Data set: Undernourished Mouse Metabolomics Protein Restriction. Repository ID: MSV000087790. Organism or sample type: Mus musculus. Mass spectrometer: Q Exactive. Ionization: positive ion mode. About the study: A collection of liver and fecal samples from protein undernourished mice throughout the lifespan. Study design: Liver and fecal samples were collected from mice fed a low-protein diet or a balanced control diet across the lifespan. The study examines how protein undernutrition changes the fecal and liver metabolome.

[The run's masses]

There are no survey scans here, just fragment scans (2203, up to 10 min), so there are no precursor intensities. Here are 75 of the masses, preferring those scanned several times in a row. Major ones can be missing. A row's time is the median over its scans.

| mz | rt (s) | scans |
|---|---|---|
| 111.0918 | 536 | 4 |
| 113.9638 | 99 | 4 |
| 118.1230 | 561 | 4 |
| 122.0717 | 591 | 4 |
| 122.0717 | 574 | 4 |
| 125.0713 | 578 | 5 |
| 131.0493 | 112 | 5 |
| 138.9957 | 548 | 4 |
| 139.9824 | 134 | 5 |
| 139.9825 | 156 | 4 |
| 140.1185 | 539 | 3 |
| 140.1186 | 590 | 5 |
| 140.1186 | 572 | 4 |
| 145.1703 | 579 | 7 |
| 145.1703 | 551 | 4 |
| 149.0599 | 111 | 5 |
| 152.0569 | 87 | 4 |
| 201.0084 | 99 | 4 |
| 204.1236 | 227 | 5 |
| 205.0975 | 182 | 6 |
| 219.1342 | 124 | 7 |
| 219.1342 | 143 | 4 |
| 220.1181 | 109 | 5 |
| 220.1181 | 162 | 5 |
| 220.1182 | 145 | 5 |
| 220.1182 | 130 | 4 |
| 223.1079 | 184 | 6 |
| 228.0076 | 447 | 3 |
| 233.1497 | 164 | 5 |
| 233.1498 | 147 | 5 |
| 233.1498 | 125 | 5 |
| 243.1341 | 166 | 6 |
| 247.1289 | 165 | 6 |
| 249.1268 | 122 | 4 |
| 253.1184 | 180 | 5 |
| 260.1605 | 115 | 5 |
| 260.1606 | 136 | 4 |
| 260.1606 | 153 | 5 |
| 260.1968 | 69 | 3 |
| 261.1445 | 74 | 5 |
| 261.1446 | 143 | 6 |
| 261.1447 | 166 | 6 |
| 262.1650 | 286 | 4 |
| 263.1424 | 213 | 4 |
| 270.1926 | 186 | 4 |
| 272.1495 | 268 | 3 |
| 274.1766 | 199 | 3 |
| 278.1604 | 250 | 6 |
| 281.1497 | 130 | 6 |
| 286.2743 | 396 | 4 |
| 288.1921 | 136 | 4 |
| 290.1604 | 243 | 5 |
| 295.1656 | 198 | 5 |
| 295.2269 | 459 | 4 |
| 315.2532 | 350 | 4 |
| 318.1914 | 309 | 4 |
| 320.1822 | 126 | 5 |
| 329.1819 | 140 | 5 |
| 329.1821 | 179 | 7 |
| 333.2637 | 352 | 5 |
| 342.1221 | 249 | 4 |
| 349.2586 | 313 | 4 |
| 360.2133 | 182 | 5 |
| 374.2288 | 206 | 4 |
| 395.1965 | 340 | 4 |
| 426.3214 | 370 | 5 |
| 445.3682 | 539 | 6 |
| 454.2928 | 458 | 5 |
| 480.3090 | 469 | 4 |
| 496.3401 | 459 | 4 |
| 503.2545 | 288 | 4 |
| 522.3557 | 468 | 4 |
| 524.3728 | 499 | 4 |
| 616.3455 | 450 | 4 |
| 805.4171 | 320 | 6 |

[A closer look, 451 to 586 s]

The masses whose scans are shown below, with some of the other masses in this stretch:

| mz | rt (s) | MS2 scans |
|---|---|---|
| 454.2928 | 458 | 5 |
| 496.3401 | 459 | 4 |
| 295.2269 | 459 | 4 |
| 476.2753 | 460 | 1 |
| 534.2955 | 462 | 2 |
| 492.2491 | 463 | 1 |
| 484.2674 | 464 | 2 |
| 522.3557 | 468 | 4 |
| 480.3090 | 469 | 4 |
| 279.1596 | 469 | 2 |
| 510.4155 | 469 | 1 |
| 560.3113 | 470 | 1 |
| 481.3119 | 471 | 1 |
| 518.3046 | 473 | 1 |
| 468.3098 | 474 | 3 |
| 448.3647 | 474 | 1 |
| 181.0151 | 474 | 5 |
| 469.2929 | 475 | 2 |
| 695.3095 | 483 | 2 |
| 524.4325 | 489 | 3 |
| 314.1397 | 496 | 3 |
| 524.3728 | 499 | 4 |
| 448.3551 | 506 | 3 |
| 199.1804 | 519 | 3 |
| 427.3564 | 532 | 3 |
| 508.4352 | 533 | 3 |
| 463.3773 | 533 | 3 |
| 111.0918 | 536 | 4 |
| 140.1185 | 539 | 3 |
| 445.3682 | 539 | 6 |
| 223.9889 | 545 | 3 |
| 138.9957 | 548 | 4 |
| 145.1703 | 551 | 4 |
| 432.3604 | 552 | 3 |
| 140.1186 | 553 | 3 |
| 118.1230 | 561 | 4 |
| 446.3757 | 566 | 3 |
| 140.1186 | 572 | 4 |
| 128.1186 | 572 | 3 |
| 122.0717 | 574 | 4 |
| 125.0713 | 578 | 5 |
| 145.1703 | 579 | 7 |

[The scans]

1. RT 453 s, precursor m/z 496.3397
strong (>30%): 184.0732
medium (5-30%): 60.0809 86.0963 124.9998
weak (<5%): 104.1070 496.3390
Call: LPC 16:0, C24H50NO7P, [M+H]+; lysophosphatidylcholine by its class-specific fragments. Branching and the place of the chain on the backbone are not determined.
Annotated peaks: 60.0809 C3H10N+ | 86.0963 C5H12N+ | 124.9998 C2H6O4P+ | 184.0732 C5H15NO4P+ | 496.3390 precursor

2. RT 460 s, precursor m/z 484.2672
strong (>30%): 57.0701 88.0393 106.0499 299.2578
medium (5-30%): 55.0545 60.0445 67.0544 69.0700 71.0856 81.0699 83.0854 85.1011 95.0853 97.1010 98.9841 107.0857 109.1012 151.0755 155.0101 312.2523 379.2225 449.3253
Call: A weak lead: LPS 15:0, C21H42NO9P, [M+H]+. Estimated probability 0.60.
Annotated peaks: 55.0545 C4H7+ | 57.0701 C4H9+ | 60.0445 C2H6NO+ | 67.0544 C5H7+ | 69.0700 C5H9+ | 71.0856 C5H11+ | 81.0699 C6H9+ | 83.0854 C6H11+ | 85.1011 C6H13+ | 88.0393 C3H6NO2+ | 95.0853 C7H11+ | 97.1010 C7H13+ | 98.9841 H4O4P+ | 106.0499 C3H8NO3+ | 107.0857 C8H11+ | 109.1012 C8H13+ | 151.0755 C9H11O2+ | 155.0101 C3H8O5P+ | 299.2578 C18H35O3+ | 312.2523 C18H34NO3+

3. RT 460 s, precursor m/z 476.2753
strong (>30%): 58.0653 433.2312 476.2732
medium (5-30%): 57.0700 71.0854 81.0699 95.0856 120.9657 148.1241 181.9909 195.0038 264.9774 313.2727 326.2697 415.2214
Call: [M+Na]+ of C21H44NO7P. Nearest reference: LPE 16:0; the fit is partial. Compound class: lysophosphatidylethanolamine.
Annotated peaks: 57.0700 C4H9+ | 71.0854 C5H11+ | 81.0699 C6H9+ | 95.0856 C7H11+ | 313.2727 C19H37O3+ | 415.2214 C19H37NaO6P+ loss of C2H7NO | 433.2312 C19H39NaO7P+ loss of C2H5N | 476.2732 precursor

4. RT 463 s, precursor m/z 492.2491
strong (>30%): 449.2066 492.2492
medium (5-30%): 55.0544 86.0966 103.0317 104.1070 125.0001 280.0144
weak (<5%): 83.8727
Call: Elutes with scan 3, and the two masses fit one molecule, C21H44NO7P, as [M+Na]+ there and [M+K]+ here. A weak lead: LPE 16:0, C21H44NO7P, [M+K]+. Another ion of the same compound would help confirm this. Estimated probability 0.55.
Annotated peaks: 55.0544 C4H7+ | 86.0966 C5H12N+ | 104.1070 C5H14NO+ | 449.2066 C19H39KO7P+ loss of C2H5N | 492.2492 precursor

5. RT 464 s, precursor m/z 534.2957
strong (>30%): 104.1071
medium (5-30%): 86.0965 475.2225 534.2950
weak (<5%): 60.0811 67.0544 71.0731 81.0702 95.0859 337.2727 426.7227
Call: Elutes with scan 1, and the two masses fit one molecule, C24H50NO7P, as [M+H]+ there and [M+K]+ here. Likely the lipid LPC 16:0 (C24H50NO7P, [M+K]+). Estimated probability 0.81.
Annotated peaks: 81.0702 C6H9+ | 86.0965 C5H12N+ | 104.1071 C5H14NO+ | 475.2225 C21H41KO7P+ loss of C3H9N | 534.2950 precursor

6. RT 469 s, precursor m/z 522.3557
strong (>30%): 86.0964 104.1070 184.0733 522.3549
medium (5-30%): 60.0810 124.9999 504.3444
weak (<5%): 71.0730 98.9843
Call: Fragments are those of a lysophosphatidylcholine. Mass fits LPC 18:1, C26H52NO7P, as [M+H]+. Double-bond position and branching are not determined.
Annotated peaks: 60.0810 C3H10N+ | 86.0964 C5H12N+ | 104.1070 C5H14NO+ | 124.9999 C2H6O4P+ | 184.0733 C5H15NO4P+ | 504.3444 C26H51NO6P+ loss of H2O | 522.3549 precursor

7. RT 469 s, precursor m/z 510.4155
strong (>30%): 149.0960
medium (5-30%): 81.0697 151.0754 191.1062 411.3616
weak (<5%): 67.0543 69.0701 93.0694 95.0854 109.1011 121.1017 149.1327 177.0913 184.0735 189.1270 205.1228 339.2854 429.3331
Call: Candidate ion formulas, none certain: C30H56NO5+, score 0.88. If C30H56NO5+: fragment formulas: 411.3616 C29H47O+, 191.1062 C12H15O2+, 151.0754 C9H11O2+, 149.0960 C10H13O+, 109.1011 C8H13+, 95.0854 C7H11+, 81.0697 C6H9+. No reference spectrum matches.

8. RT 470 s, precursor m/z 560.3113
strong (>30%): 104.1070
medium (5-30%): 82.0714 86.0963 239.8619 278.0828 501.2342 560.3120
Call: Comes out with scan 6, and together they fit one molecule, C26H52NO7P, as [M+H]+ there and [M+K]+ here. Likely the lipid LPC 18:1 (C26H52NO7P, [M+K]+). Estimated probability 0.89.
Annotated peaks: 86.0963 C5H12N+ | 104.1070 C5H14NO+ | 560.3120 precursor

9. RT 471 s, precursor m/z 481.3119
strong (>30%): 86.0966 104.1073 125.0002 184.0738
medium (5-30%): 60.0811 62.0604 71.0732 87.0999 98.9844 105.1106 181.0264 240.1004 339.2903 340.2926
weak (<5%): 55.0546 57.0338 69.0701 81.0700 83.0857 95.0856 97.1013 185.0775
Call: Ion formula C23H47NO7P+; adduct and structure open. Estimated probability 0.98. Class: Glycerophospholipids. What was isolated is the M+1 isotope of that ion.

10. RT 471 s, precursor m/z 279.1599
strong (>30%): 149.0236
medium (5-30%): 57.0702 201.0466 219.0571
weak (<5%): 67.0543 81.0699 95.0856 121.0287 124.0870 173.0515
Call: Likely Dibutyl phthalate, CCCCOC(=O)c1ccccc1C(=O)OCCCC or a close isomer (C16H22O4, [M+H]+). Estimated probability 0.80. Class: Benzene and substituted derivatives.
Annotated peaks: 57.0702 C4H9+ | 81.0699 C6H9+ | 95.0856 C7H11+ | 149.0236 C8H5O3+

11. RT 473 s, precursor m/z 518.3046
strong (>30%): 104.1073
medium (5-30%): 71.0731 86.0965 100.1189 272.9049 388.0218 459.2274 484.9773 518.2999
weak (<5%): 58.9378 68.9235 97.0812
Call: Small ions: 104.1073 C5H14NO+, 86.0965 C5H12N+. Commonly read as 104.1073 (choline), 86.0965 (leucine or isoleucine immonium), though other structures fit. No confident formula. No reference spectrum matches.

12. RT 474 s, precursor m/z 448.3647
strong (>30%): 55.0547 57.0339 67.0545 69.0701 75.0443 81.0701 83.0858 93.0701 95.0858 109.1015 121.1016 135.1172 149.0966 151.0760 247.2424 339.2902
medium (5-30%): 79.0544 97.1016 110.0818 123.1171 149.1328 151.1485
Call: [M+NH4]+ of C24H46O6; a weak lead is Diglyceryl monooleate, CCCCCCCCC=CCCCCCCCC(=O)OCC(O)COCC(O)CO or something close to it. Estimated probability 0.52. Class: Glycerolipids.
Annotated peaks: 55.0547 C4H7+ | 57.0339 C3H5O+ | 67.0545 C5H7+ | 69.0701 C5H9+ | 75.0443 C3H7O2+ | 79.0544 C6H7+ | 81.0701 C6H9+ | 83.0858 C6H11+ | 93.0701 C7H9+ | 95.0858 C7H11+ | 97.1016 C7H13+ | 109.1015 C8H13+ | 121.1016 C9H13+ | 123.1171 C9H15+ | 135.1172 C10H15+ | 149.0966 C10H13O+ | 149.1328 C11H17+ | 151.0760 C9H11O2+ | 151.1485 C11H19+ | 339.2902 C21H39O3+
Ranked candidates for C24H46O6 [M+NH4]+: Diglyceryl monooleate, CCCCCCCCC=CCCCCCCCC(=O)OCC(O)COCC(O)CO, p=0.28 | [2-(2,3-dihydroxypropoxy)-3-hydroxypropyl] octadec-9-enoate, CCCCCCCCC=CCCCCCCCC(=O)OCC(CO)OCC(O)CO, p=0.09 | CCCCCCCCC=CCCCCCCCC(=O)OC(CO)COCC(O)CO, p=0.06 | not listed, p=0.57

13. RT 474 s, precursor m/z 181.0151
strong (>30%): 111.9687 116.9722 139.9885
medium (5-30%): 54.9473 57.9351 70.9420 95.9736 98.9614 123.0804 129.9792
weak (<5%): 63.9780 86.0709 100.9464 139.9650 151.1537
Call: Likely inorganic or metal-containing ion. Estimated probability 0.80.

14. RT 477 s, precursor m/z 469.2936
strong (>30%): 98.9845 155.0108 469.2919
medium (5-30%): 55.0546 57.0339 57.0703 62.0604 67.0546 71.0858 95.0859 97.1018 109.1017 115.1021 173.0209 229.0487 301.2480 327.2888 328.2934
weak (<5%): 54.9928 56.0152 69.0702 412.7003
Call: Comes out with scan 12, and together they fit one molecule, C24H46O6, as [M+NH4]+ there and [M+K]+ here. Without that clue: Likely the lipid LPG O-16:1 (C22H45O8P, [M+H]+). A better scan would help confirm this. Estimated probability 0.82.
Annotated peaks: 55.0546 C4H7+ | 57.0339 C3H5O+ | 57.0703 C4H9+ | 67.0546 C5H7+ | 69.0702 C5H9+ | 71.0858 C5H11+ | 95.0859 C7H11+ | 97.1018 C7H13+ | 98.9845 H4O4P+ | 109.1017 C8H13+ | 155.0108 C3H8O5P+ | 173.0209 C3H10O6P+ | 327.2888 C20H39O3+ | 469.2919 precursor

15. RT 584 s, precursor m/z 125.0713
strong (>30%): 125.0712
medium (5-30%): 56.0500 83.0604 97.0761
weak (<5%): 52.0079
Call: Likely formula C6H8N2O ([M+H]+, ion C6H9N2O+). Estimated probability 0.83.
Annotated peaks: 56.0500 C3H6N+ loss of C3H3NO | 83.0604 C4H7N2+ loss of C2H2O | 97.0761 C5H9N2+ loss of CO | 125.0712 precursor

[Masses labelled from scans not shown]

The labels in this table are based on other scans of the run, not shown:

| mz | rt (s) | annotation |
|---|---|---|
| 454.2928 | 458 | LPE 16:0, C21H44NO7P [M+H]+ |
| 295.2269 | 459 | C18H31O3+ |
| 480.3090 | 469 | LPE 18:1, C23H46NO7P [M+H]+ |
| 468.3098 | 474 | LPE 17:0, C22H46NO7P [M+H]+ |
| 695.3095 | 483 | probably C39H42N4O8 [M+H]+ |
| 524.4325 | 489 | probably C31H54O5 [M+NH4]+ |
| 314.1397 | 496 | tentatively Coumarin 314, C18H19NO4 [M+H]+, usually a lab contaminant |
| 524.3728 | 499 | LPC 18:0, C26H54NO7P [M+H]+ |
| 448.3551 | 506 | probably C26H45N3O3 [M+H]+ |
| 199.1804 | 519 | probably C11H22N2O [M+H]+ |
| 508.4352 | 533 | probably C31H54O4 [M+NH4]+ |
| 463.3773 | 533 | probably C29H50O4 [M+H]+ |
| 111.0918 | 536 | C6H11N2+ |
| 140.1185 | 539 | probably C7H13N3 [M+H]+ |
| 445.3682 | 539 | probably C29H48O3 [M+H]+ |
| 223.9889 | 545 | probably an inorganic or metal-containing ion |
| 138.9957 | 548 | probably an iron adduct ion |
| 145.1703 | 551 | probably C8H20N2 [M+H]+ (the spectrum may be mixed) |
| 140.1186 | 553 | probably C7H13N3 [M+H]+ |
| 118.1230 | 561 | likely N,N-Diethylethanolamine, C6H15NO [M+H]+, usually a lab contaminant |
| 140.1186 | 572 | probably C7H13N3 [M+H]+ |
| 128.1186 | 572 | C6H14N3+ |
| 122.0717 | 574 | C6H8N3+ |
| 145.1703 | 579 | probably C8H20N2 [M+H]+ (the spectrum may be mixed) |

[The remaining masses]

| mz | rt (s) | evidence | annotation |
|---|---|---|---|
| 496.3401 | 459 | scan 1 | LPC 16:0, C24H50NO7P [M+H]+ |
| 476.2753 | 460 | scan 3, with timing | probably [M+Na]+ of the molecule that gives 454.2928 (LPE 16:0) |
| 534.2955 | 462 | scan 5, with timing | probably [M+K]+ of the molecule that gives 496.3401 (LPC 16:0) |
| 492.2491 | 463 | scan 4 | tentatively LPE 16:0, C21H44NO7P [M+K]+ |
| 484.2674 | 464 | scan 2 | tentatively LPS 15:0, C21H42NO9P [M+H]+ |
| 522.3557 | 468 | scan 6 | LPC 18:1, C26H52NO7P [M+H]+ |
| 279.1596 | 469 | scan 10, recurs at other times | likely Dibutyl phthalate or an isomer, C16H22O4 [M+H]+, usually a lab contaminant (perhaps background, or a peak's tail) |
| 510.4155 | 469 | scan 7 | no label |
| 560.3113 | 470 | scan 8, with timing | probably [M+K]+ of the molecule that gives 522.3557 (LPC 18:1) |
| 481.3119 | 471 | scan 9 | perhaps an isotope peak of C23H47NO7P+ |
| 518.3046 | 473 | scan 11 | no label |
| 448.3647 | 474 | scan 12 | tentatively Diglyceryl monooleate or an isomer, C24H46O6 [M+NH4]+ |
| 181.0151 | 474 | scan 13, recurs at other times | probably an inorganic or metal-containing ion (perhaps background, or a peak's tail) |
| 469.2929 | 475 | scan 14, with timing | likely LPG O-16:1, C22H45O8P [M+H]+, though it may just be [M+K]+ of the molecule that gives 448.3647 (tentatively Diglyceryl monooleate or an isomer) |
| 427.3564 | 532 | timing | probably [M+H-2H2O]+ of the molecule that gives 463.3773 (C29H50O4) |
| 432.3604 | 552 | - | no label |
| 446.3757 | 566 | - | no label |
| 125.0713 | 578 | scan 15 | probably C6H8N2O [M+H]+ |

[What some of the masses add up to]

- At 458 s, 2 masses probably come from one molecule, LPE 16:0 (C21H44NO7P): 454.2928 [M+H]+ and 476.2753 [M+Na]+.
- At 459 s, 2 masses probably come from one molecule, LPC 16:0 (C24H50NO7P): 496.3401 [M+H]+ and 534.2955 [M+K]+.
- At 468 s, 2 masses probably come from one molecule, LPC 18:1 (C26H52NO7P): 522.3557 [M+H]+ and 560.3113 [M+K]+.
- At 533 s, 2 masses probably come from one molecule, C29H50O4: 463.3773 [M+H]+ and 427.3564 [M+H-2H2O]+.